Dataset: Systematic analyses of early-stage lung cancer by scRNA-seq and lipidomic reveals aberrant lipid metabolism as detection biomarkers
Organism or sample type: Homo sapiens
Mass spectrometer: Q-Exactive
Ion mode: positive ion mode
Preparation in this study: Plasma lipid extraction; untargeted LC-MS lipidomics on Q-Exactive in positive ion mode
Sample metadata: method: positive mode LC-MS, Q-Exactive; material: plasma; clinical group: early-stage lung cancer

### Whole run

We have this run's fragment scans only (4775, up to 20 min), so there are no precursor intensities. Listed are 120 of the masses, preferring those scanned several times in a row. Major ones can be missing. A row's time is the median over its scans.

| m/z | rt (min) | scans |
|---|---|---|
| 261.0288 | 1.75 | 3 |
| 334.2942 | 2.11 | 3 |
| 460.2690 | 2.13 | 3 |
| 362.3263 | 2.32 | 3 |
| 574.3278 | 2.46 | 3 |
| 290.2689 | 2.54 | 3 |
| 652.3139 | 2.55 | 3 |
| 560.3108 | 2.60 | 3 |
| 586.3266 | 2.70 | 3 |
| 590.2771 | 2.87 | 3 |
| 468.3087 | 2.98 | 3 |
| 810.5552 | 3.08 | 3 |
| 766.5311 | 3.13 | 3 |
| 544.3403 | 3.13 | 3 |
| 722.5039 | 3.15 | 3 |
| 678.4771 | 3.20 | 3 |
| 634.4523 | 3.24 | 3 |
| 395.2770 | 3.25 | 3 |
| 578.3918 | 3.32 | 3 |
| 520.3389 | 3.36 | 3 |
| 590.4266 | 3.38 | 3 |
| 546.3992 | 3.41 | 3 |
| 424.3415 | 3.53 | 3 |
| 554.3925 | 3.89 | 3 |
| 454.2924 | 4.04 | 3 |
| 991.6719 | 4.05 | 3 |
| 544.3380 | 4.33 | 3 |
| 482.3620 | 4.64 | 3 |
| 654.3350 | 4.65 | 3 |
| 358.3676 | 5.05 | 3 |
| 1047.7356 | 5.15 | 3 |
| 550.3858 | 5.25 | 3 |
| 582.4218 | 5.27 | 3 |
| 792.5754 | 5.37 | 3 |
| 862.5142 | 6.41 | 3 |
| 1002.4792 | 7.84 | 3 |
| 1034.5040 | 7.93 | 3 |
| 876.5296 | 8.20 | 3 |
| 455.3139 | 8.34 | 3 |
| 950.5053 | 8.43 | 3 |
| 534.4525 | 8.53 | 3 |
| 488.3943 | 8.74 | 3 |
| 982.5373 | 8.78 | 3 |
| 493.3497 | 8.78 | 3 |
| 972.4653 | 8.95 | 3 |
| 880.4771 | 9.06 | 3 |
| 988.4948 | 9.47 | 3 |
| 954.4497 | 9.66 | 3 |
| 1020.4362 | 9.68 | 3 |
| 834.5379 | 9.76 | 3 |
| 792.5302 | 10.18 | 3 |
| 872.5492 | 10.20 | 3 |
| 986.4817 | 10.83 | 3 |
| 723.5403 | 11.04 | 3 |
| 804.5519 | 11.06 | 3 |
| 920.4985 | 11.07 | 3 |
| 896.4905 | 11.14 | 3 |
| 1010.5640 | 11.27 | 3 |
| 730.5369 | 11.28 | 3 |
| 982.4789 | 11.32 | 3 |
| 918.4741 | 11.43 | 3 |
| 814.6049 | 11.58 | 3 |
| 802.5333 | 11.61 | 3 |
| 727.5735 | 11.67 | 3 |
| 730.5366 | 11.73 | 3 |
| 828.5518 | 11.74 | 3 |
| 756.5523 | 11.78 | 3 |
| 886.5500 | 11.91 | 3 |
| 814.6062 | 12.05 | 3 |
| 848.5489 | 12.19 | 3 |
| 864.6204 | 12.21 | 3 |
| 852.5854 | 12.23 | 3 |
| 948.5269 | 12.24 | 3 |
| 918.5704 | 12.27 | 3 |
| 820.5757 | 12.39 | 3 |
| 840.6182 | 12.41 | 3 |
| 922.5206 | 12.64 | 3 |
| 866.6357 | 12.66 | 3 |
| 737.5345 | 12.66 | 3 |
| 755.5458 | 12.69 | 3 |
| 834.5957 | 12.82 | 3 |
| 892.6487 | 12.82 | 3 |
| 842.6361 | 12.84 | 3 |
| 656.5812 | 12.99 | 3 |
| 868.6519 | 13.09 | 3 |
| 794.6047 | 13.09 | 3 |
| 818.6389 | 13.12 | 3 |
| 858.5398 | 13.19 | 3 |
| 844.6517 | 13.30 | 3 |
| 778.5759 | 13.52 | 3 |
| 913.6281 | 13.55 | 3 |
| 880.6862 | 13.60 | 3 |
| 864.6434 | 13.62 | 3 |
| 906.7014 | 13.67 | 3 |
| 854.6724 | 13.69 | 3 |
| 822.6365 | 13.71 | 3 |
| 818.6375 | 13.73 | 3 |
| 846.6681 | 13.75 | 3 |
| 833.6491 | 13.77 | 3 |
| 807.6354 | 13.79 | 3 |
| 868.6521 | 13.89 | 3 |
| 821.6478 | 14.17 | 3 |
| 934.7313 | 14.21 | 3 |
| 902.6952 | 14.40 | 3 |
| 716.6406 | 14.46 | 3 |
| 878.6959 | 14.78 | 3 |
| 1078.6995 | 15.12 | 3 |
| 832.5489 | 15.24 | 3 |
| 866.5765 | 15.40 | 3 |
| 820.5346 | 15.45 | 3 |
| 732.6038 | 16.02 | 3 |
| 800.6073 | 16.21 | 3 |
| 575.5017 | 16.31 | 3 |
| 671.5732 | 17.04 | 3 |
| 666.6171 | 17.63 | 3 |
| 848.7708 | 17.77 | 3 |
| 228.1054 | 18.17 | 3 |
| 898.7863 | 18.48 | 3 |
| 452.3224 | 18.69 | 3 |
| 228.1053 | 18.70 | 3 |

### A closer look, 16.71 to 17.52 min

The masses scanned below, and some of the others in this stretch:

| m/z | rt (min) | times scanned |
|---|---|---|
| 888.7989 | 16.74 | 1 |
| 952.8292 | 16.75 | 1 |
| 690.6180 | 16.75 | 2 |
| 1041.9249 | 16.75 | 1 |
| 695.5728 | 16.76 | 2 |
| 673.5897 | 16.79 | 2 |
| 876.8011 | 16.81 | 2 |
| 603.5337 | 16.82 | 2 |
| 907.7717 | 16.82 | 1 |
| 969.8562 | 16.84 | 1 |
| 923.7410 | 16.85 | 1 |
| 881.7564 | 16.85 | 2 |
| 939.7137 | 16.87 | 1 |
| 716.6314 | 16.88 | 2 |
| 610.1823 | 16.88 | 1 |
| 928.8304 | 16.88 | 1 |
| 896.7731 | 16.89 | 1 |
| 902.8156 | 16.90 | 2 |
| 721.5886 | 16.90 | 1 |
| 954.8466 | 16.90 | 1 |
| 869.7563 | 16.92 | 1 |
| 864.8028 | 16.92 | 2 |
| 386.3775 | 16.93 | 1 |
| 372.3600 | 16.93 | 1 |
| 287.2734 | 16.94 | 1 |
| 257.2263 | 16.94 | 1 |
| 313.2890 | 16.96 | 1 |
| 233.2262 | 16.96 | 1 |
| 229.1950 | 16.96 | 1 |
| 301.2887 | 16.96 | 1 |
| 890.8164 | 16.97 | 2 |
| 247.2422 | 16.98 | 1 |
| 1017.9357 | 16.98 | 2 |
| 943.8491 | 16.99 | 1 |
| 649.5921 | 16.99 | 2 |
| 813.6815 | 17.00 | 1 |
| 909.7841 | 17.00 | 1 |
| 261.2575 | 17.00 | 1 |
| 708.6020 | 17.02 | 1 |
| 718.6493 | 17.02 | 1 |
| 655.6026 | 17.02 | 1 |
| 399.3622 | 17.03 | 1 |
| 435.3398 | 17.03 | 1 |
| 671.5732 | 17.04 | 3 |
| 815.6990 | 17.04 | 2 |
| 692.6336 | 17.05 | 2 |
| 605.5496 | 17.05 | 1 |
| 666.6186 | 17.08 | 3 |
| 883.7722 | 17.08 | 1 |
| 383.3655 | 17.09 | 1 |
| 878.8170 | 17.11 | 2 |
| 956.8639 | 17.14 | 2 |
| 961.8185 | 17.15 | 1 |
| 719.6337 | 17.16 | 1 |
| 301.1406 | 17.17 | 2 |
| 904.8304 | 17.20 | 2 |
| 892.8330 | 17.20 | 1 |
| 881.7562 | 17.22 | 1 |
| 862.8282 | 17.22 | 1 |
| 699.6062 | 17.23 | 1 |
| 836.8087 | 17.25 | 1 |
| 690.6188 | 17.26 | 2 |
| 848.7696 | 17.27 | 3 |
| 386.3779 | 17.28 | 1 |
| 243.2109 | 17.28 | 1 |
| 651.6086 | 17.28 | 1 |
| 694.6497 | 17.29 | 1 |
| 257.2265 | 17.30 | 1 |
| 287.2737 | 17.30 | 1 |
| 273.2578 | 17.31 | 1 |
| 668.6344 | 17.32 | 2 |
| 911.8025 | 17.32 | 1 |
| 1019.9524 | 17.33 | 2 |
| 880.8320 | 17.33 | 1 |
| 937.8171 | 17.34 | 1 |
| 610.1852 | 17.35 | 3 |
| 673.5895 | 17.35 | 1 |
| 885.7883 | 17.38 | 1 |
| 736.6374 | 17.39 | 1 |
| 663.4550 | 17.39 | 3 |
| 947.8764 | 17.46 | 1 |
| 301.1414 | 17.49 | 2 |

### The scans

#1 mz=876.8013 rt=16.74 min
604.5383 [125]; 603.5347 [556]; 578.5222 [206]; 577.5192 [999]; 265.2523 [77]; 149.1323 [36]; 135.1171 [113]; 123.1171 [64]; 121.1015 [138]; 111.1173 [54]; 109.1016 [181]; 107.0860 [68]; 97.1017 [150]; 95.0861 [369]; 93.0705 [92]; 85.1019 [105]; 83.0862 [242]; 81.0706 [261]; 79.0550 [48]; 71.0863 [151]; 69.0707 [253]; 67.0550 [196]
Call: [M+NH4]+ of TG 52:2, C55H102O6 (rule-based lipid annotation).
Peaks: m/z 67.0550 C5H7+; m/z 69.0707 C5H9+; m/z 71.0863 C5H11+; m/z 79.0550 C6H7+; m/z 81.0706 C6H9+; m/z 83.0862 C6H11+; m/z 85.1019 C6H13+; m/z 93.0705 C7H9+; m/z 95.0861 C7H11+; m/z 97.1017 C7H13+; m/z 107.0860 C8H11+; m/z 109.1016 C8H13+; m/z 111.1173 C8H15+; m/z 121.1015 C9H13+; m/z 123.1171 C9H15+; m/z 135.1171 C10H15+; m/z 265.2523 C18H33O+; m/z 577.5192 C37H69O4+; m/z 603.5347 C39H71O4+

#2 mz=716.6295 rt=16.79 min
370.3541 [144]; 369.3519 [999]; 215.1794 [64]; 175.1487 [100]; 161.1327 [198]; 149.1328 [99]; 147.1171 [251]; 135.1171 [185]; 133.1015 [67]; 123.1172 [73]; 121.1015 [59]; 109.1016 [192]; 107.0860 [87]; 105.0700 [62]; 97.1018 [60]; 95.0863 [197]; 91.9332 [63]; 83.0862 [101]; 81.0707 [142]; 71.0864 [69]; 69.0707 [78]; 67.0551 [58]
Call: cholesteryl ester; CE 22:5; C49H78O2; [M+NH4]+.
Peaks: m/z 67.0551 C5H7+; m/z 69.0707 C5H9+; m/z 71.0864 C5H11+; m/z 81.0707 C6H9+; m/z 83.0862 C6H11+; m/z 95.0863 C7H11+; m/z 97.1018 C7H13+; m/z 105.0700 C8H9+; m/z 107.0860 C8H11+; m/z 109.1016 C8H13+; m/z 121.1015 C9H13+; m/z 123.1172 C9H15+; m/z 133.1015 C10H13+; m/z 135.1171 C10H15+; m/z 147.1171 C11H15+; m/z 149.1328 C11H17+; m/z 161.1327 C12H17+; m/z 175.1487 C13H19+; m/z 215.1794 C16H23+; m/z 369.3519 C27H45+

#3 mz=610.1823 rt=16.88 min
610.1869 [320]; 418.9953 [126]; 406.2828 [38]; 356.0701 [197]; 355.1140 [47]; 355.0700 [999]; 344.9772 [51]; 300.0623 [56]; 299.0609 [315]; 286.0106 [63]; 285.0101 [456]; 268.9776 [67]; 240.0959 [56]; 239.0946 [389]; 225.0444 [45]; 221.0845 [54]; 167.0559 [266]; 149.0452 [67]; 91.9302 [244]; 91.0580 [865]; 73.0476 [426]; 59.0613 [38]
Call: Reads as siloxane background ion.

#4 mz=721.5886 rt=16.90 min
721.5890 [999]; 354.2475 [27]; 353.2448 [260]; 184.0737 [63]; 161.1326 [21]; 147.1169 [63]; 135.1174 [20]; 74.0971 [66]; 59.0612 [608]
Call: Elutes with scan 2, and the two masses fit one molecule, C49H78O2, as [M+NH4]+ there and [M+Na]+ here. The ion is then C49H78NaO2+.

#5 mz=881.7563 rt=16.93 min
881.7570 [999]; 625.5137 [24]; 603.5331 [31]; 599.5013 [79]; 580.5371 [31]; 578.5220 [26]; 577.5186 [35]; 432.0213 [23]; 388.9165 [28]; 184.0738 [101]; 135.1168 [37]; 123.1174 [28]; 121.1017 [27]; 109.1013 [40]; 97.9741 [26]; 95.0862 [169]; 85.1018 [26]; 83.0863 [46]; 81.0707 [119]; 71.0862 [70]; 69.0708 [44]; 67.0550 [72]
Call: Comes out with scan 1, and the two masses fit one molecule, C55H102O6, as [M+NH4]+ there and [M+Na]+ here. Without that clue: By mass alone: 123.1174 C9H15+, 121.1017 C9H13+, 95.0862 C7H11+, 85.1018 C6H13+, 83.0863 C6H11+, 81.0707 C6H9+, 71.0862 C5H11+, 69.0708 C5H9+, 67.0550 C5H7+.

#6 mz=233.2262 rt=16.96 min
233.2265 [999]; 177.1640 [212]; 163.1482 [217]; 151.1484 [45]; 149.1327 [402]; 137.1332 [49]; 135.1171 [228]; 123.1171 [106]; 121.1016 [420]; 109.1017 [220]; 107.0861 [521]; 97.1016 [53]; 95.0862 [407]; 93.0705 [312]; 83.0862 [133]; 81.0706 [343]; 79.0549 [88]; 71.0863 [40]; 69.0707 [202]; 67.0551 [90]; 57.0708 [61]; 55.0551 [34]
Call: Ion formula C17H29+; adduct and structure open.
Ranked candidates for C17H30O [M+H-H2O]+: heptadeca-7,9,12-trien-6-ol, CCCCC=CCC=CC=CC(O)CCCCC: 0.11; C=CCCCCCC(O)C=CC=CCCCCC (in silico): 0.04; not listed: 0.85
Peaks: m/z 55.0551 C4H7+; m/z 57.0708 C4H9+; m/z 67.0551 C5H7+; m/z 69.0707 C5H9+; m/z 71.0863 C5H11+; m/z 79.0549 C6H7+; m/z 81.0706 C6H9+; m/z 83.0862 C6H11+; m/z 93.0705 C7H9+; m/z 95.0862 C7H11+; m/z 97.1016 C7H13+; m/z 107.0861 C8H11+; m/z 109.1017 C8H13+; m/z 121.1016 C9H13+; m/z 123.1171 C9H15+; m/z 135.1171 C10H15+ loss of C7H14; m/z 137.1332 C10H17+ loss of C7H12; m/z 149.1327 C11H17+ loss of C6H12; m/z 151.1484 C11H19+ loss of C6H10; m/z 163.1482 C12H19+ loss of C5H10; m/z 177.1640 C13H21+ loss of C4H8; m/z 233.2265 C17H29+ precursor

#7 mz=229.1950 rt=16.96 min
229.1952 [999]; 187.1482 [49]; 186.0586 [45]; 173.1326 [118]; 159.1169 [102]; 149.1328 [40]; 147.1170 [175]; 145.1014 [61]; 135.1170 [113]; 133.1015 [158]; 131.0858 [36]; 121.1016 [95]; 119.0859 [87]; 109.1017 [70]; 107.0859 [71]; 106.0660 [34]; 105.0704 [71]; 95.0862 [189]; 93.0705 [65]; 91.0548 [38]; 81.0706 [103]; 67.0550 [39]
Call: Ion formula C17H25+; adduct and structure open.
Peaks: m/z 67.0550 C5H7+; m/z 81.0706 C6H9+; m/z 91.0548 C7H7+; m/z 93.0705 C7H9+; m/z 95.0862 C7H11+; m/z 105.0704 C8H9+; m/z 107.0859 C8H11+; m/z 109.1017 C8H13+; m/z 119.0859 C9H11+; m/z 121.1016 C9H13+; m/z 131.0858 C10H11+ loss of C7H14; m/z 133.1015 C10H13+ loss of C7H12; m/z 135.1170 C10H15+ loss of C7H10; m/z 145.1014 C11H13+ loss of C6H12; m/z 147.1170 C11H15+ loss of C6H10; m/z 149.1328 C11H17+ loss of C6H8; m/z 159.1169 C12H15+ loss of C5H10; m/z 173.1326 C13H17+ loss of C4H8; m/z 187.1482 C14H19+ loss of C3H6; m/z 229.1952 C17H25+ precursor

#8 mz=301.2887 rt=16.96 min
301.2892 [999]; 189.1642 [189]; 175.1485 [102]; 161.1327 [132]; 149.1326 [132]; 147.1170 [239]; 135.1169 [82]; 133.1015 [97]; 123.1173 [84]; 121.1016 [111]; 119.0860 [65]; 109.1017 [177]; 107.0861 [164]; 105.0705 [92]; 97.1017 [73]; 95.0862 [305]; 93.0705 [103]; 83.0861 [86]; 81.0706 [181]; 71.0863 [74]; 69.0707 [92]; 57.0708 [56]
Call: Ion formula C22H37+; adduct and structure open.
Peaks: m/z 57.0708 C4H9+; m/z 69.0707 C5H9+; m/z 71.0863 C5H11+; m/z 81.0706 C6H9+; m/z 83.0861 C6H11+; m/z 93.0705 C7H9+; m/z 95.0862 C7H11+; m/z 97.1017 C7H13+; m/z 105.0705 C8H9+; m/z 107.0861 C8H11+; m/z 109.1017 C8H13+; m/z 119.0860 C9H11+; m/z 121.1016 C9H13+; m/z 123.1173 C9H15+; m/z 133.1015 C10H13+; m/z 135.1169 C10H15+; m/z 147.1170 C11H15+; m/z 149.1326 C11H17+; m/z 161.1327 C12H17+; m/z 175.1485 C13H19+; m/z 189.1642 C14H21+; m/z 301.2892 C22H37+ precursor

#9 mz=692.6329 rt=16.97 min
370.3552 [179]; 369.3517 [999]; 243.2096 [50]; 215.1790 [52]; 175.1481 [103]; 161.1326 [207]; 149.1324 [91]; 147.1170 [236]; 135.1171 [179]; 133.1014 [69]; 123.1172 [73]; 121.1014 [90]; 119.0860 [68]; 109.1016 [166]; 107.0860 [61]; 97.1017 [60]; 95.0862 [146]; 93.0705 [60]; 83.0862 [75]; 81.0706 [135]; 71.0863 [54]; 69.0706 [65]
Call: Level 3: CE 20:3 | C47H78O2 | [M+NH4]+. Double-bond position and branching are not determined.
Peaks: m/z 69.0706 C5H9+; m/z 71.0863 C5H11+; m/z 81.0706 C6H9+; m/z 83.0862 C6H11+; m/z 93.0705 C7H9+; m/z 95.0862 C7H11+; m/z 97.1017 C7H13+; m/z 107.0860 C8H11+; m/z 109.1016 C8H13+; m/z 119.0860 C9H11+; m/z 121.1014 C9H13+; m/z 123.1172 C9H15+; m/z 133.1014 C10H13+; m/z 135.1171 C10H15+; m/z 147.1170 C11H15+; m/z 149.1324 C11H17+; m/z 161.1326 C12H17+; m/z 175.1481 C13H19+; m/z 215.1790 C16H23+; m/z 369.3517 C27H45+

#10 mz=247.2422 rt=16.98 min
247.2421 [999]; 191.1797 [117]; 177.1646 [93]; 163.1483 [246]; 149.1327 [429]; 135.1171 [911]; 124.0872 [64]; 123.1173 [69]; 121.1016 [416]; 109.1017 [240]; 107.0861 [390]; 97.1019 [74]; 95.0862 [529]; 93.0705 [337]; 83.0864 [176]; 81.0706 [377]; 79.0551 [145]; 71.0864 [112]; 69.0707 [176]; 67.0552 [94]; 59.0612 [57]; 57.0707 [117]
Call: Ion formula C18H31+; adduct and structure open.
Peaks: m/z 57.0707 C4H9+; m/z 67.0552 C5H7+; m/z 69.0707 C5H9+; m/z 71.0864 C5H11+; m/z 79.0551 C6H7+; m/z 81.0706 C6H9+; m/z 83.0864 C6H11+; m/z 93.0705 C7H9+; m/z 95.0862 C7H11+; m/z 97.1019 C7H13+; m/z 107.0861 C8H11+; m/z 109.1017 C8H13+; m/z 121.1016 C9H13+; m/z 123.1173 C9H15+; m/z 135.1171 C10H15+; m/z 149.1327 C11H17+ loss of C7H14; m/z 163.1483 C12H19+ loss of C6H12; m/z 177.1646 C13H21+ loss of C5H10; m/z 191.1797 C14H23+ loss of C4H8; m/z 247.2421 C18H31+ precursor

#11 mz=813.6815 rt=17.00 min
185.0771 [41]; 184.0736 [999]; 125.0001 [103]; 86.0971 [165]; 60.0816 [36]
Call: Level 3: SM 42:2;O2 | C47H93N2O6P | [M+H]+.
Peaks: m/z 86.0971 C5H12N+

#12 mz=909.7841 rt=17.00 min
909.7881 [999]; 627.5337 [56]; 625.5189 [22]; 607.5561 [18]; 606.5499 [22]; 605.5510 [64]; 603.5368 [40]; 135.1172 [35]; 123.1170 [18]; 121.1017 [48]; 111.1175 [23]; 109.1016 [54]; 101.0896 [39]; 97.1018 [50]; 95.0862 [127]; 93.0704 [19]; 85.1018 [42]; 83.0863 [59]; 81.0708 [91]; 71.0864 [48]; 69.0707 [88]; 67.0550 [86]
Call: Likely formula C57H106O6 ([M+Na]+, ion C57H106NaO6+). Class: Glycerolipids.
Peaks: m/z 67.0550 C5H7+; m/z 69.0707 C5H9+; m/z 71.0864 C5H11+; m/z 81.0708 C6H9+; m/z 83.0863 C6H11+; m/z 85.1018 C6H13+; m/z 93.0704 C7H9+; m/z 95.0862 C7H11+; m/z 97.1018 C7H13+; m/z 109.1016 C8H13+; m/z 111.1175 C8H15+; m/z 121.1017 C9H13+; m/z 123.1170 C9H15+; m/z 135.1172 C10H15+; m/z 625.5189 C39H70NaO4+; m/z 909.7881 C57H106NaO6+ precursor

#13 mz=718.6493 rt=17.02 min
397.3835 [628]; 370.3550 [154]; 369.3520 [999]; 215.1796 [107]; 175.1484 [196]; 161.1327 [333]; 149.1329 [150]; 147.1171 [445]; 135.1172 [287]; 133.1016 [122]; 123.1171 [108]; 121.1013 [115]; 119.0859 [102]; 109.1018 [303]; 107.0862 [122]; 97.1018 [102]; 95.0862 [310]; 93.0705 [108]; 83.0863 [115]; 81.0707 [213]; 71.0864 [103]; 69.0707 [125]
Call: [M+NH4]+ of CE 22:4, C49H80O2 (rule-based lipid annotation).
Peaks: m/z 69.0707 C5H9+; m/z 71.0864 C5H11+; m/z 81.0707 C6H9+; m/z 83.0863 C6H11+; m/z 93.0705 C7H9+; m/z 95.0862 C7H11+; m/z 97.1018 C7H13+; m/z 107.0862 C8H11+; m/z 109.1018 C8H13+; m/z 119.0859 C9H11+; m/z 121.1013 C9H13+; m/z 123.1171 C9H15+; m/z 133.1016 C10H13+; m/z 135.1172 C10H15+; m/z 147.1171 C11H15+; m/z 149.1329 C11H17+; m/z 161.1327 C12H17+; m/z 175.1484 C13H19+; m/z 215.1796 C16H23+; m/z 369.3520 C27H45+; m/z 397.3835 C29H49+

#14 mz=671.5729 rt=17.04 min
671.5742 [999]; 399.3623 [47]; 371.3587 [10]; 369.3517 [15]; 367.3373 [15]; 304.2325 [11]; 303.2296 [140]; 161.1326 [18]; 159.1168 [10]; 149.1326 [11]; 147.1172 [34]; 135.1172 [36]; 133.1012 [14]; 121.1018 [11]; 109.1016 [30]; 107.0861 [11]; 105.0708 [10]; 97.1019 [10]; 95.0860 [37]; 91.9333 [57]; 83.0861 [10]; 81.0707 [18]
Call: Likely formula C45H76O2 ([M+Na]+, ion C45H76NaO2+). Class: Steroids and steroid derivatives.
Peaks: m/z 81.0707 C6H9+; m/z 83.0861 C6H11+; m/z 95.0860 C7H11+; m/z 97.1019 C7H13+; m/z 105.0708 C8H9+; m/z 107.0861 C8H11+; m/z 109.1016 C8H13+; m/z 121.1018 C9H13+; m/z 133.1012 C10H13+; m/z 135.1172 C10H15+; m/z 147.1172 C11H15+; m/z 149.1326 C11H17+; m/z 159.1168 C12H15+; m/z 161.1326 C12H17+; m/z 303.2296 C18H32NaO2+; m/z 671.5742 C45H76NaO2+ precursor

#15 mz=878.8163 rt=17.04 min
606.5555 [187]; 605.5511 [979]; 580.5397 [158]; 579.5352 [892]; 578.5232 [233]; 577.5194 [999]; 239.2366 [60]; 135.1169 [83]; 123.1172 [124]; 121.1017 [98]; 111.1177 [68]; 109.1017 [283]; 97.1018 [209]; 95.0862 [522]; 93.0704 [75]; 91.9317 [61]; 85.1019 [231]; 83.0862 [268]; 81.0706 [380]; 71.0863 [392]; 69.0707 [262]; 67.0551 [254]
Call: Level 3: TG 52:1 | C55H104O6 | [M+NH4]+.
Peaks: m/z 67.0551 C5H7+; m/z 69.0707 C5H9+; m/z 71.0863 C5H11+; m/z 81.0706 C6H9+; m/z 83.0862 C6H11+; m/z 85.1019 C6H13+; m/z 93.0704 C7H9+; m/z 95.0862 C7H11+; m/z 97.1018 C7H13+; m/z 109.1017 C8H13+; m/z 111.1177 C8H15+; m/z 121.1017 C9H13+; m/z 123.1172 C9H15+; m/z 135.1169 C10H15+; m/z 239.2366 C16H31O+; m/z 577.5194 C37H69O4+; m/z 579.5352 C37H71O4+; m/z 605.5511 C39H73O4+

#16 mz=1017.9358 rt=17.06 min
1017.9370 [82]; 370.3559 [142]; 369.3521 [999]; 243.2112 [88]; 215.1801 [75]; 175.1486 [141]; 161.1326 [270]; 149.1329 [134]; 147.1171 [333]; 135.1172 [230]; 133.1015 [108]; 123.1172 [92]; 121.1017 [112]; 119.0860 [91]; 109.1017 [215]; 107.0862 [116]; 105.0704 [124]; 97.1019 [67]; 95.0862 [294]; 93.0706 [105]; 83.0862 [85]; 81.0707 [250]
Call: By mass alone: 149.1329 C11H17+, 135.1172 C10H15+, 133.1015 C10H13+, 123.1172 C9H15+, 121.1017 C9H13+, 119.0860 C9H11+, 109.1017 C8H13+, 107.0862 C8H11+, 105.0704 C8H9+, 97.1019 C7H13+, 95.0862 C7H11+, 93.0706 C7H9+, 83.0862 C6H11+, 81.0707 C6H9+.

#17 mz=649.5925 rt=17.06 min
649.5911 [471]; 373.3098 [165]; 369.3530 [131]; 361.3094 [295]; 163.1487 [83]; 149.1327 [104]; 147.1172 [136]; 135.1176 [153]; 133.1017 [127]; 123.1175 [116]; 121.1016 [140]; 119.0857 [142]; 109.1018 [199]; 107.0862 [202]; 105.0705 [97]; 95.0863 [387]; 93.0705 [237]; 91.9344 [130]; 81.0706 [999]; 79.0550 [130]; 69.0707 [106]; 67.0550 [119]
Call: Elutes with scan 14, and together they fit one molecule, C45H76O2, as [M+Na]+ there and [M+H]+ here. A weak lead: CE 18:2, C45H76O2, [M+H]+.
Peaks: m/z 67.0550 C5H7+; m/z 69.0707 C5H9+; m/z 79.0550 C6H7+; m/z 81.0706 C6H9+; m/z 93.0705 C7H9+; m/z 95.0863 C7H11+; m/z 105.0705 C8H9+; m/z 107.0862 C8H11+; m/z 109.1018 C8H13+; m/z 119.0857 C9H11+; m/z 121.1016 C9H13+; m/z 123.1175 C9H15+; m/z 133.1017 C10H13+; m/z 135.1176 C10H15+; m/z 147.1172 C11H15+; m/z 149.1327 C11H17+; m/z 163.1487 C12H19+; m/z 361.3094 C24H41O2+; m/z 369.3530 C27H45+; m/z 373.3098 C25H41O2+; m/z 649.5911 C45H77O2+ precursor

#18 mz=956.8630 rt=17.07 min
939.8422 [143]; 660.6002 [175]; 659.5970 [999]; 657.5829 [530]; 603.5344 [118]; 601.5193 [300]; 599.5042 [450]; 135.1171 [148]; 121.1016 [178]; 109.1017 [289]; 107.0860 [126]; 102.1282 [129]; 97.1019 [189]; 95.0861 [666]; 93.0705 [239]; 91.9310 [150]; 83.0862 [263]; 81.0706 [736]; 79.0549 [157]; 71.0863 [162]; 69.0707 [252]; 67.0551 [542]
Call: Ion formula C61H114NO6+; adduct and structure open. Class: Glycerolipids.
Peaks: m/z 67.0551 C5H7+; m/z 69.0707 C5H9+; m/z 71.0863 C5H11+; m/z 79.0549 C6H7+; m/z 81.0706 C6H9+; m/z 83.0862 C6H11+; m/z 93.0705 C7H9+; m/z 95.0861 C7H11+; m/z 97.1019 C7H13+; m/z 107.0860 C8H11+; m/z 109.1017 C8H13+; m/z 121.1016 C9H13+; m/z 135.1171 C10H15+; m/z 599.5042 C39H67O4+; m/z 601.5193 C39H69O4+; m/z 603.5344 C39H71O4+; m/z 657.5829 C43H77O4+; m/z 659.5970 C43H79O4+; m/z 939.8422 C61H111O6+ loss of NH3

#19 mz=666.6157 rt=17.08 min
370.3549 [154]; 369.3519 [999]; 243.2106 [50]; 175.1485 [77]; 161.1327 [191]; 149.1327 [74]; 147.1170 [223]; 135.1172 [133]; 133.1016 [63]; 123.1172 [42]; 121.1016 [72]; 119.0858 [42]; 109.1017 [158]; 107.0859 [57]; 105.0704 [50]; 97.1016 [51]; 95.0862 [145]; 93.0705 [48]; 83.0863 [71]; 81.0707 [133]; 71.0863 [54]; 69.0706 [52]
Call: Comes out with scan 14, and together they fit one molecule, C45H76O2, as [M+Na]+ there and [M+NH4]+ here. CE 18:2, C45H76O2, [M+NH4]+; cholesteryl ester by its class-specific fragments. The chain is known only by its carbons and double bonds.
Peaks: m/z 69.0706 C5H9+; m/z 71.0863 C5H11+; m/z 81.0707 C6H9+; m/z 83.0863 C6H11+; m/z 93.0705 C7H9+; m/z 95.0862 C7H11+; m/z 97.1016 C7H13+; m/z 105.0704 C8H9+; m/z 107.0859 C8H11+; m/z 109.1017 C8H13+; m/z 119.0858 C9H11+; m/z 121.1016 C9H13+; m/z 123.1172 C9H15+; m/z 133.1016 C10H13+; m/z 135.1172 C10H15+; m/z 147.1170 C11H15+; m/z 149.1327 C11H17+; m/z 161.1327 C12H17+; m/z 175.1485 C13H19+; m/z 243.2106 C18H27+; m/z 369.3519 C27H45+

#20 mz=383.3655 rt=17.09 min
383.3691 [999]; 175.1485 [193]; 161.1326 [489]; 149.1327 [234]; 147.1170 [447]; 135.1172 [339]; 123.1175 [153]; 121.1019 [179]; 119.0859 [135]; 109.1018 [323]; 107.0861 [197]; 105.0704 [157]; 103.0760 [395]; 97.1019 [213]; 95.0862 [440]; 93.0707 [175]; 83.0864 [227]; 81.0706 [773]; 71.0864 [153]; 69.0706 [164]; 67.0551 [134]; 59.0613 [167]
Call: Ion formula C28H47+; adduct and structure open. Class: Steroids and steroid derivatives.
Ranked candidates: Campesterol, CC(C)C(C)CCC(C)C1CCC2C3CC=C4CC(O)CCC4(C)C3CCC12C as [M+H-H2O]+: 0.26; 6alpha-hydroxycampestanol, CC(C)C(C)CCC(C)C1CCC2C3CC(O)C4CC(O)CCC4(C)C3CCC12C as [M+H-2H2O]+: 0.04; not listed: 0.70
Peaks: m/z 67.0551 C5H7+; m/z 69.0706 C5H9+; m/z 71.0864 C5H11+; m/z 81.0706 C6H9+; m/z 83.0864 C6H11+; m/z 93.0707 C7H9+; m/z 95.0862 C7H11+; m/z 97.1019 C7H13+; m/z 105.0704 C8H9+; m/z 107.0861 C8H11+; m/z 109.1018 C8H13+; m/z 119.0859 C9H11+; m/z 121.1019 C9H13+; m/z 123.1175 C9H15+; m/z 135.1172 C10H15+; m/z 147.1170 C11H15+; m/z 149.1327 C11H17+; m/z 161.1326 C12H17+; m/z 175.1485 C13H19+; m/z 383.3691 C28H47+ precursor

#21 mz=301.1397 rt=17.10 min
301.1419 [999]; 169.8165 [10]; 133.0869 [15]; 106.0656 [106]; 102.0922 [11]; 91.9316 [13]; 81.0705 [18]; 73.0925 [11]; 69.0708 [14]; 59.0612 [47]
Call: Best ion formula, uncertain: C16H22NaO4+. This scan alone may not settle the call.

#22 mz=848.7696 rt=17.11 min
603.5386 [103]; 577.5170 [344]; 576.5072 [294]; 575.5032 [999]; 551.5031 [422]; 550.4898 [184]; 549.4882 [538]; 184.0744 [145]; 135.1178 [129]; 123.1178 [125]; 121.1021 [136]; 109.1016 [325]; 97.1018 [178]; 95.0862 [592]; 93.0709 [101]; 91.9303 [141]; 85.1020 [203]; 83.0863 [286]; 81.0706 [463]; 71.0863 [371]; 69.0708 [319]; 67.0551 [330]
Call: [M+NH4]+ of TG 50:2, C53H98O6 (rule-based lipid annotation).
Peaks: m/z 67.0551 C5H7+; m/z 69.0708 C5H9+; m/z 71.0863 C5H11+; m/z 81.0706 C6H9+; m/z 83.0863 C6H11+; m/z 85.1020 C6H13+; m/z 93.0709 C7H9+; m/z 95.0862 C7H11+; m/z 97.1018 C7H13+; m/z 109.1016 C8H13+; m/z 121.1021 C9H13+; m/z 123.1178 C9H15+; m/z 135.1178 C10H15+; m/z 549.4882 C35H65O4+; m/z 551.5031 C35H67O4+; m/z 575.5032 C37H67O4+; m/z 603.5386 C39H71O4+

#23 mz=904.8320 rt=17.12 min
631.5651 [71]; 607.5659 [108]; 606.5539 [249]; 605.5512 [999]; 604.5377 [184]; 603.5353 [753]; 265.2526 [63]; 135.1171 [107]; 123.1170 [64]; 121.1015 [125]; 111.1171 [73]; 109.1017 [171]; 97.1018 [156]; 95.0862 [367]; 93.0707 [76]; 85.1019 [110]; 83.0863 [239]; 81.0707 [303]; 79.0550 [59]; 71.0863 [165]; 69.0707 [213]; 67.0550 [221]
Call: Level 3: TG 54:2 | C57H106O6 | [M+NH4]+.
Peaks: m/z 67.0550 C5H7+; m/z 69.0707 C5H9+; m/z 71.0863 C5H11+; m/z 79.0550 C6H7+; m/z 81.0707 C6H9+; m/z 83.0863 C6H11+; m/z 85.1019 C6H13+; m/z 93.0707 C7H9+; m/z 95.0862 C7H11+; m/z 97.1018 C7H13+; m/z 109.1017 C8H13+; m/z 111.1171 C8H15+; m/z 121.1015 C9H13+; m/z 123.1170 C9H15+; m/z 135.1171 C10H15+; m/z 265.2526 C18H33O+; m/z 603.5353 C39H71O4+; m/z 605.5512 C39H73O4+; m/z 607.5659 C39H75O4+; m/z 631.5651 C41H75O4+

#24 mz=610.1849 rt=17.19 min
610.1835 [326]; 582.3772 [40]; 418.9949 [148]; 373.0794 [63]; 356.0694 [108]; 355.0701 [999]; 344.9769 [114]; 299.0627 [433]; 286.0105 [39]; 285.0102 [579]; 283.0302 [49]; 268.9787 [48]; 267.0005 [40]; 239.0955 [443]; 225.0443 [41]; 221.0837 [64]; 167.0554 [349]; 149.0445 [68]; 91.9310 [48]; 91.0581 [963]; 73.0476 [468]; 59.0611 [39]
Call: Reads as siloxane background ion.

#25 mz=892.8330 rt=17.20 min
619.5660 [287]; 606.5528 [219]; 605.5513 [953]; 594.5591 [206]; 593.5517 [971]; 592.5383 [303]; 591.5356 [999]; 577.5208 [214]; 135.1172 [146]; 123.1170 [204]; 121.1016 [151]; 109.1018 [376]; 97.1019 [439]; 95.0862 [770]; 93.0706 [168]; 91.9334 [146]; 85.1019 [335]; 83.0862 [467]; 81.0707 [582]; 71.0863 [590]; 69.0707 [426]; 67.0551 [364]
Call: Ion formula C56H110NO6+; adduct and structure open. Class: Glycerolipids.
Peaks: m/z 67.0551 C5H7+; m/z 69.0707 C5H9+; m/z 71.0863 C5H11+; m/z 81.0707 C6H9+; m/z 83.0862 C6H11+; m/z 85.1019 C6H13+; m/z 93.0706 C7H9+; m/z 95.0862 C7H11+; m/z 97.1019 C7H13+; m/z 109.1018 C8H13+; m/z 121.1016 C9H13+; m/z 123.1170 C9H15+; m/z 135.1172 C10H15+; m/z 577.5208 C37H69O4+; m/z 591.5356 C38H71O4+; m/z 593.5517 C38H73O4+; m/z 605.5513 C39H73O4+; m/z 619.5660 C40H75O4+

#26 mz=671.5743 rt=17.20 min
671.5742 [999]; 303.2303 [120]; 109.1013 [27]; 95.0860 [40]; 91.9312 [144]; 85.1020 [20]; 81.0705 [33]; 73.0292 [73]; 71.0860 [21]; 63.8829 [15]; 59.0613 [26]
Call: Appears at about the same time as scan 19, and together they fit one molecule, C45H76O2, as [M+NH4]+ there and [M+Na]+ here. The ion is then C45H76NaO2+.
Peaks: m/z 71.0860 C5H11+; m/z 73.0292 C3H5O2+; m/z 81.0705 C6H9+; m/z 85.1020 C6H13+; m/z 95.0860 C7H11+; m/z 109.1013 C8H13+; m/z 303.2303 C18H32NaO2+; m/z 671.5742 C45H76NaO2+ precursor

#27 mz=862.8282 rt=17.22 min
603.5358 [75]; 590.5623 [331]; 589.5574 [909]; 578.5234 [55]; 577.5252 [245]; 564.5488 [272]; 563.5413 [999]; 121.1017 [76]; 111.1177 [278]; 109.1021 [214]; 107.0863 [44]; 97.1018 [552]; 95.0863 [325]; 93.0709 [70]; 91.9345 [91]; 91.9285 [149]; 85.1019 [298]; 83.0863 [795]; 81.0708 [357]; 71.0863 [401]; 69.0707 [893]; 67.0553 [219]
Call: Likely formula C55H104O5 ([M+NH4]+, ion C55H108NO5+). Class: Glycerolipids.
Peaks: m/z 67.0553 C5H7+; m/z 69.0707 C5H9+; m/z 71.0863 C5H11+; m/z 81.0708 C6H9+; m/z 83.0863 C6H11+; m/z 85.1019 C6H13+; m/z 93.0709 C7H9+; m/z 95.0863 C7H11+; m/z 97.1018 C7H13+; m/z 107.0863 C8H11+; m/z 109.1021 C8H13+; m/z 111.1177 C8H15+; m/z 121.1017 C9H13+; m/z 563.5413 C37H71O3+; m/z 577.5252 C37H69O4+; m/z 589.5574 C39H73O3+

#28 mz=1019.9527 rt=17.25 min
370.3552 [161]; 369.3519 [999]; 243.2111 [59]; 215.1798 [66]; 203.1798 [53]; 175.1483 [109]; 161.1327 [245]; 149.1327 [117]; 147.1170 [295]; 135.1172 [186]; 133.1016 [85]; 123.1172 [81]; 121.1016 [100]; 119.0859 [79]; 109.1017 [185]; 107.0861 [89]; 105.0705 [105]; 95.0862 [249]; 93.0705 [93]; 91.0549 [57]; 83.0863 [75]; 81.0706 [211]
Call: By mass alone: 135.1172 C10H15+, 133.1016 C10H13+, 123.1172 C9H15+, 121.1016 C9H13+, 119.0859 C9H11+, 109.1017 C8H13+, 107.0861 C8H11+, 105.0705 C8H9+, 95.0862 C7H11+, 93.0705 C7H9+, 91.0549 C7H7+, 83.0863 C6H11+, 81.0706 C6H9+.

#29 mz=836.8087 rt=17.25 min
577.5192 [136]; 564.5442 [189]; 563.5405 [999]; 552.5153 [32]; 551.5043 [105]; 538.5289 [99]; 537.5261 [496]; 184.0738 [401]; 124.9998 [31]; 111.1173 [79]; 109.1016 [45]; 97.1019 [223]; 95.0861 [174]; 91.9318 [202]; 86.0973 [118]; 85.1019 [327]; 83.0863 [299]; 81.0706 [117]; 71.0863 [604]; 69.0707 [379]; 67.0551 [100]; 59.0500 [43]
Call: The ion is best explained as C53H106NO5+.
Peaks: m/z 59.0500 C3H7O+; m/z 67.0551 C5H7+; m/z 69.0707 C5H9+; m/z 71.0863 C5H11+; m/z 81.0706 C6H9+; m/z 83.0863 C6H11+; m/z 85.1019 C6H13+; m/z 86.0973 C5H12N+; m/z 95.0861 C7H11+; m/z 97.1019 C7H13+; m/z 109.1016 C8H13+; m/z 111.1173 C8H15+; m/z 537.5261 C35H69O3+; m/z 551.5043 C35H67O4+; m/z 563.5405 C37H71O3+

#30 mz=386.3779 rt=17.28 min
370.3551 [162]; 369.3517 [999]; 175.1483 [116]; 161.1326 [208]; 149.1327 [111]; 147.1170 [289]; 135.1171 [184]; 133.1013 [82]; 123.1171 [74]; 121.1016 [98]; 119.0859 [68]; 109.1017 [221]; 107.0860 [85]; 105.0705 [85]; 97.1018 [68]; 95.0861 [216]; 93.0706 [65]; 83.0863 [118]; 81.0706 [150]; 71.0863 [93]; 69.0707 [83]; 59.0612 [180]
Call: Ion formula C27H48N+; adduct and structure open. Class: Steroids and steroid derivatives.
Peaks: m/z 69.0707 C5H9+; m/z 71.0863 C5H11+; m/z 81.0706 C6H9+; m/z 83.0863 C6H11+; m/z 93.0706 C7H9+; m/z 95.0861 C7H11+; m/z 97.1018 C7H13+; m/z 105.0705 C8H9+; m/z 107.0860 C8H11+; m/z 109.1017 C8H13+; m/z 119.0859 C9H11+; m/z 121.1016 C9H13+; m/z 123.1171 C9H15+; m/z 133.1013 C10H13+; m/z 135.1171 C10H15+; m/z 147.1170 C11H15+; m/z 149.1327 C11H17+; m/z 161.1326 C12H17+; m/z 175.1483 C13H19+; m/z 369.3517 C27H45+ loss of NH3

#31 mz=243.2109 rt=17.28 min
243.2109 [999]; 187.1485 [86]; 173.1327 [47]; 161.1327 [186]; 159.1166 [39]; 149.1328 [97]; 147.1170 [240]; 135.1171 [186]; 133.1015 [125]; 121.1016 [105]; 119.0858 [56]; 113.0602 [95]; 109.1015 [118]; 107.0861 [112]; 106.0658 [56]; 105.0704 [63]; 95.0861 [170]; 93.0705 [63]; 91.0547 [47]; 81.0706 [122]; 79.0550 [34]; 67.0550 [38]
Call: Ion formula C18H27+; adduct and structure open.
Peaks: m/z 67.0550 C5H7+; m/z 79.0550 C6H7+; m/z 81.0706 C6H9+; m/z 91.0547 C7H7+; m/z 93.0705 C7H9+; m/z 95.0861 C7H11+; m/z 105.0704 C8H9+; m/z 107.0861 C8H11+; m/z 109.1015 C8H13+; m/z 119.0858 C9H11+; m/z 121.1016 C9H13+; m/z 133.1015 C10H13+; m/z 135.1171 C10H15+; m/z 147.1170 C11H15+ loss of C7H12; m/z 149.1328 C11H17+ loss of C7H10; m/z 159.1166 C12H15+ loss of C6H12; m/z 161.1327 C12H17+ loss of C6H10; m/z 173.1327 C13H17+ loss of C5H10; m/z 187.1485 C14H19+ loss of C4H8; m/z 243.2109 C18H27+ precursor

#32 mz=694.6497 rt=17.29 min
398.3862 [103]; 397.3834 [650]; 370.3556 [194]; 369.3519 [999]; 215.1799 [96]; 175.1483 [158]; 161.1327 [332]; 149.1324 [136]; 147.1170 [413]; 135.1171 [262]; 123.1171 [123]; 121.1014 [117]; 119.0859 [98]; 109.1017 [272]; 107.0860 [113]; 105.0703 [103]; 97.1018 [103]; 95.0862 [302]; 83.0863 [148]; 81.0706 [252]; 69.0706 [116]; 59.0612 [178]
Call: Level 3: CE 20:2 | C47H80O2 | [M+NH4]+.
Peaks: m/z 69.0706 C5H9+; m/z 81.0706 C6H9+; m/z 83.0863 C6H11+; m/z 95.0862 C7H11+; m/z 97.1018 C7H13+; m/z 105.0703 C8H9+; m/z 107.0860 C8H11+; m/z 109.1017 C8H13+; m/z 119.0859 C9H11+; m/z 121.1014 C9H13+; m/z 123.1171 C9H15+; m/z 135.1171 C10H15+; m/z 147.1170 C11H15+; m/z 149.1324 C11H17+; m/z 161.1327 C12H17+; m/z 175.1483 C13H19+; m/z 215.1799 C16H23+; m/z 369.3519 C27H45+; m/z 397.3834 C29H49+

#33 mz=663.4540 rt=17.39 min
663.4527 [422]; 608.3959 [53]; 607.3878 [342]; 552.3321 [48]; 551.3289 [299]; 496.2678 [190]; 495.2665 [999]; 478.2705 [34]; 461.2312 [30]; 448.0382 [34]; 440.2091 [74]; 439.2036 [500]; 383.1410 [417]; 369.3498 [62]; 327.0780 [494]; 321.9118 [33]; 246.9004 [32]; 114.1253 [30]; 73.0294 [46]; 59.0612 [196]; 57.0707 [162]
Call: [M+H]+ of C42H63O4P; probably Tris(2,4-di-tert-butylphenyl)phosphate, CC(C)(C)c1ccc(OP(=O)(Oc2ccc(C(C)(C)C)cc2C(C)(C)C)Oc2ccc(C(C)(C)C)cc2C(C)(C)C)c(C(C)(C)C)c1 or a near isomer. Class: Organic phosphoric acids and derivatives.
Ranked candidates for C42H63O4P [M+H]+: Tris(2,4-di-tert-butylphenyl)phosphate, CC(C)(C)c1ccc(OP(=O)(Oc2ccc(C(C)(C)C)cc2C(C)(C)C)Oc2ccc(C(C)(C)C)cc2C(C)(C)C)c(C(C)(C)C)c1: 0.44; not listed: 0.56
Peaks: m/z 57.0707 C4H9+; m/z 327.0780 C18H16O4P+; m/z 383.1410 C22H24O4P+; m/z 439.2036 C26H32O4P+; m/z 495.2665 C30H40O4P+; m/z 551.3289 C34H48O4P+; m/z 663.4527 C42H64O4P+ precursor

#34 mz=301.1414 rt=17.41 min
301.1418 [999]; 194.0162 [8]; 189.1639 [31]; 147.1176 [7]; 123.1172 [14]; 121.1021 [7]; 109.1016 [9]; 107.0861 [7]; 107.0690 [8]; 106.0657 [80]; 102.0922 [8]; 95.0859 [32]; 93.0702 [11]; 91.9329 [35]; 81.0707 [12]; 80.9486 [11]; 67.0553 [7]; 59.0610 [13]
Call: Best ion formula, uncertain: C16H22NaO4+. This scan alone may not settle the call.

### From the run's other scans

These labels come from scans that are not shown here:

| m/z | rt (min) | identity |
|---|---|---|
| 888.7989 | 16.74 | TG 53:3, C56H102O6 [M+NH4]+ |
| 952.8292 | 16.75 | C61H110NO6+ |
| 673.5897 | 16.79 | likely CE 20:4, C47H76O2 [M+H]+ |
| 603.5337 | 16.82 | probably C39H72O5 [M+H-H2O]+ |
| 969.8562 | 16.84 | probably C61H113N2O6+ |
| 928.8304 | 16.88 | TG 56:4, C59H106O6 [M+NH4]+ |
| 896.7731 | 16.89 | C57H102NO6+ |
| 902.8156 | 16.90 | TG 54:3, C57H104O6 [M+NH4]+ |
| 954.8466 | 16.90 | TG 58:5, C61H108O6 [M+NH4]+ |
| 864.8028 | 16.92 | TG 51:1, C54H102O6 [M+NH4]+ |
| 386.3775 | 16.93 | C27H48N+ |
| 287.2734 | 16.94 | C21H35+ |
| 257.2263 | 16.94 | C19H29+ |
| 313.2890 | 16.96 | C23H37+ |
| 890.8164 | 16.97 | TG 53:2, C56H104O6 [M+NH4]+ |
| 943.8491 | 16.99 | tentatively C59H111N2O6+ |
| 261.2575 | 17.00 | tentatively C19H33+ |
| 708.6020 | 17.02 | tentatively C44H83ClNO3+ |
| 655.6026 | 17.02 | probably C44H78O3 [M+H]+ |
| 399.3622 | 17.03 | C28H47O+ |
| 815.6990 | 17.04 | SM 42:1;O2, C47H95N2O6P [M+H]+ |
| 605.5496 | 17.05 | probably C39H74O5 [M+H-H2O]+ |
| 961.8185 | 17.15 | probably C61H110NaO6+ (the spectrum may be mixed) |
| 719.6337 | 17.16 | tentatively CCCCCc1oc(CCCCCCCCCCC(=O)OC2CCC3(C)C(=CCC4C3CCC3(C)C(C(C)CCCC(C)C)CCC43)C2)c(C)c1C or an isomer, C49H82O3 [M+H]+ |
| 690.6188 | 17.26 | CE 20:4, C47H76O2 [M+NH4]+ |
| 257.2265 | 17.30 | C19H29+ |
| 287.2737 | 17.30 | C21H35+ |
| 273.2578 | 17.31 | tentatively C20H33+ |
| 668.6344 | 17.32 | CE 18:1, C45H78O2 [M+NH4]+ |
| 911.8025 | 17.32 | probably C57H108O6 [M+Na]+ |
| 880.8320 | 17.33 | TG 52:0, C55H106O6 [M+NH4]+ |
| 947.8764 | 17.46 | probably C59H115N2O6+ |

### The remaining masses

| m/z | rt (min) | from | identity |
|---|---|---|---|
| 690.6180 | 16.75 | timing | probably [M+NH4]+ of the molecule that gives 673.5897 (likely CE 20:4) |
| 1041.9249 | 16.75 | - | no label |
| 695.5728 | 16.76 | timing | probably [M+Na]+ of the molecule that gives 673.5897 (likely CE 20:4) |
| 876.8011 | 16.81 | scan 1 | TG 52:2, C55H102O6 [M+NH4]+ |
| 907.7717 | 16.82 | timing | probably [M+Na]+ of the molecule that gives 902.8156 (TG 54:3) |
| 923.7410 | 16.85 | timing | probably [M+K]+ of the molecule that gives 902.8156 (TG 54:3) |
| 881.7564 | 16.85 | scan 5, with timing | probably [M+Na]+ of the molecule that gives 876.8011 (TG 52:2) |
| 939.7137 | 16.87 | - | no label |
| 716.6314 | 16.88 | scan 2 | CE 22:5, C49H78O2 [M+NH4]+ |
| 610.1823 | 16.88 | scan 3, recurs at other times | probably a siloxane background ion (perhaps background, or a peak's tail) |
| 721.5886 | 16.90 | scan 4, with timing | probably [M+Na]+ of the molecule that gives 716.6314 (CE 22:5) |
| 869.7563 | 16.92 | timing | probably [M+Na]+ of the molecule that gives 864.8028 (TG 51:1) |
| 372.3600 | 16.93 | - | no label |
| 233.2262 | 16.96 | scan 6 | C17H29+ |
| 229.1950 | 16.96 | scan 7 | C17H25+ |
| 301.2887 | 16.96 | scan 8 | C22H37+ |
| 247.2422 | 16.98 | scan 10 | C18H31+ |
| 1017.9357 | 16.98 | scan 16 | no label |
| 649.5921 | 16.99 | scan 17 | tentatively CE 18:2, C45H76O2 [M+H]+ |
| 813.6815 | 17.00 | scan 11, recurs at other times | SM 42:2;O2, C47H93N2O6P [M+H]+ (perhaps background, or a peak's tail) |
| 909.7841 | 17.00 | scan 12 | probably C57H106O6 [M+Na]+ |
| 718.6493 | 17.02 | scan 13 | CE 22:4, C49H80O2 [M+NH4]+ |
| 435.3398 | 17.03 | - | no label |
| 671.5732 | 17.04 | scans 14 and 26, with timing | probably [M+Na]+ of the molecule that gives 666.6186 (CE 18:2) |
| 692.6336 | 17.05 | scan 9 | CE 20:3, C47H78O2 [M+NH4]+ |
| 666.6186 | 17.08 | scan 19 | CE 18:2, C45H76O2 [M+NH4]+ |
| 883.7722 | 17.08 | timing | probably [M+Na]+ of the molecule that gives 878.8170 (TG 52:1) |
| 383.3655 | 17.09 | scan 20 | C28H47+ |
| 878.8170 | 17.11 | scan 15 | TG 52:1, C55H104O6 [M+NH4]+ |
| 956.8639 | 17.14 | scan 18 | C61H114NO6+ |
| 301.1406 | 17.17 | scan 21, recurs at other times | tentatively C16H22NaO4+ (perhaps background, or a peak's tail) |
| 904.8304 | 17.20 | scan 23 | TG 54:2, C57H106O6 [M+NH4]+ |
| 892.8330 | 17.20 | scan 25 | C56H110NO6+ |
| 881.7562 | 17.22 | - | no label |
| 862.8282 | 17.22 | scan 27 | probably C55H104O5 [M+NH4]+ |
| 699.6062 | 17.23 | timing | probably [M+Na]+ of the molecule that gives 694.6497 (CE 20:2) |
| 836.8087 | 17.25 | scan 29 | C53H106NO5+ |
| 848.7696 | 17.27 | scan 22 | TG 50:2, C53H98O6 [M+NH4]+ |
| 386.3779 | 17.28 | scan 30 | C27H48N+ |
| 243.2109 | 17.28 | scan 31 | C18H27+ |
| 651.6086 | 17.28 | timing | probably [M+H]+ of the molecule that gives 668.6344 (CE 18:1) |
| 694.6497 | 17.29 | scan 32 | CE 20:2, C47H80O2 [M+NH4]+ |
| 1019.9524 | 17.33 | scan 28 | no label |
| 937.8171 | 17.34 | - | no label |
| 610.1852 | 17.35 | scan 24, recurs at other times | probably a siloxane background ion (perhaps background, or a peak's tail) |
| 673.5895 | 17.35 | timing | probably [M+Na]+ of the molecule that gives 668.6344 (CE 18:1) |
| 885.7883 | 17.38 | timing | probably [M+Na]+ of the molecule that gives 880.8320 (TG 52:0) |
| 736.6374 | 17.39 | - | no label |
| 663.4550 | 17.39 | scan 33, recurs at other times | likely Tris(2,4-di-tert-butylphenyl)phosphate or an isomer, C42H63O4P [M+H]+, usually a lab contaminant (perhaps background, or a peak's tail) |
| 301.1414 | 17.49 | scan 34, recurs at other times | tentatively C16H22NaO4+ (perhaps background, or a peak's tail) |

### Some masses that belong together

- At 16.79 min, 3 masses probably come from one molecule, likely CE 20:4 (C47H76O2): 673.5897 [M+H]+, 695.5728 [M+Na]+ and 690.6180 [M+NH4]+.
- At 16.81 min, 2 masses probably come from one molecule, TG 52:2 (C55H102O6): 876.8011 [M+NH4]+ and 881.7564 [M+Na]+.
- At 16.88 min, 2 masses probably come from one molecule, CE 22:5 (C49H78O2): 716.6314 [M+NH4]+ and 721.5886 [M+Na]+.
- At 16.90 min, 3 masses probably come from one molecule, TG 54:3 (C57H104O6): 902.8156 [M+NH4]+, 907.7717 [M+Na]+ and 923.7410 [M+K]+.
- At 16.92 min, 2 masses probably come from one molecule, TG 51:1 (C54H102O6): 864.8028 [M+NH4]+ and 869.7563 [M+Na]+.
- At 17.08 min, 2 masses probably come from one molecule, CE 18:2 (C45H76O2): 666.6186 [M+NH4]+ and 671.5732 [M+Na]+.
- At 17.11 min, 2 masses probably come from one molecule, TG 52:1 (C55H104O6): 878.8170 [M+NH4]+ and 883.7722 [M+Na]+.
- At 17.29 min, 2 masses probably come from one molecule, CE 20:2 (C47H80O2): 694.6497 [M+NH4]+ and 699.6062 [M+Na]+.
- At 17.32 min, 3 masses probably come from one molecule, CE 18:1 (C45H78O2): 668.6344 [M+NH4]+, 651.6086 [M+H]+ and 673.5895 [M+Na]+.
- At 17.33 min, 2 masses probably come from one molecule, TG 52:0 (C55H106O6): 880.8320 [M+NH4]+ and 885.7883 [M+Na]+.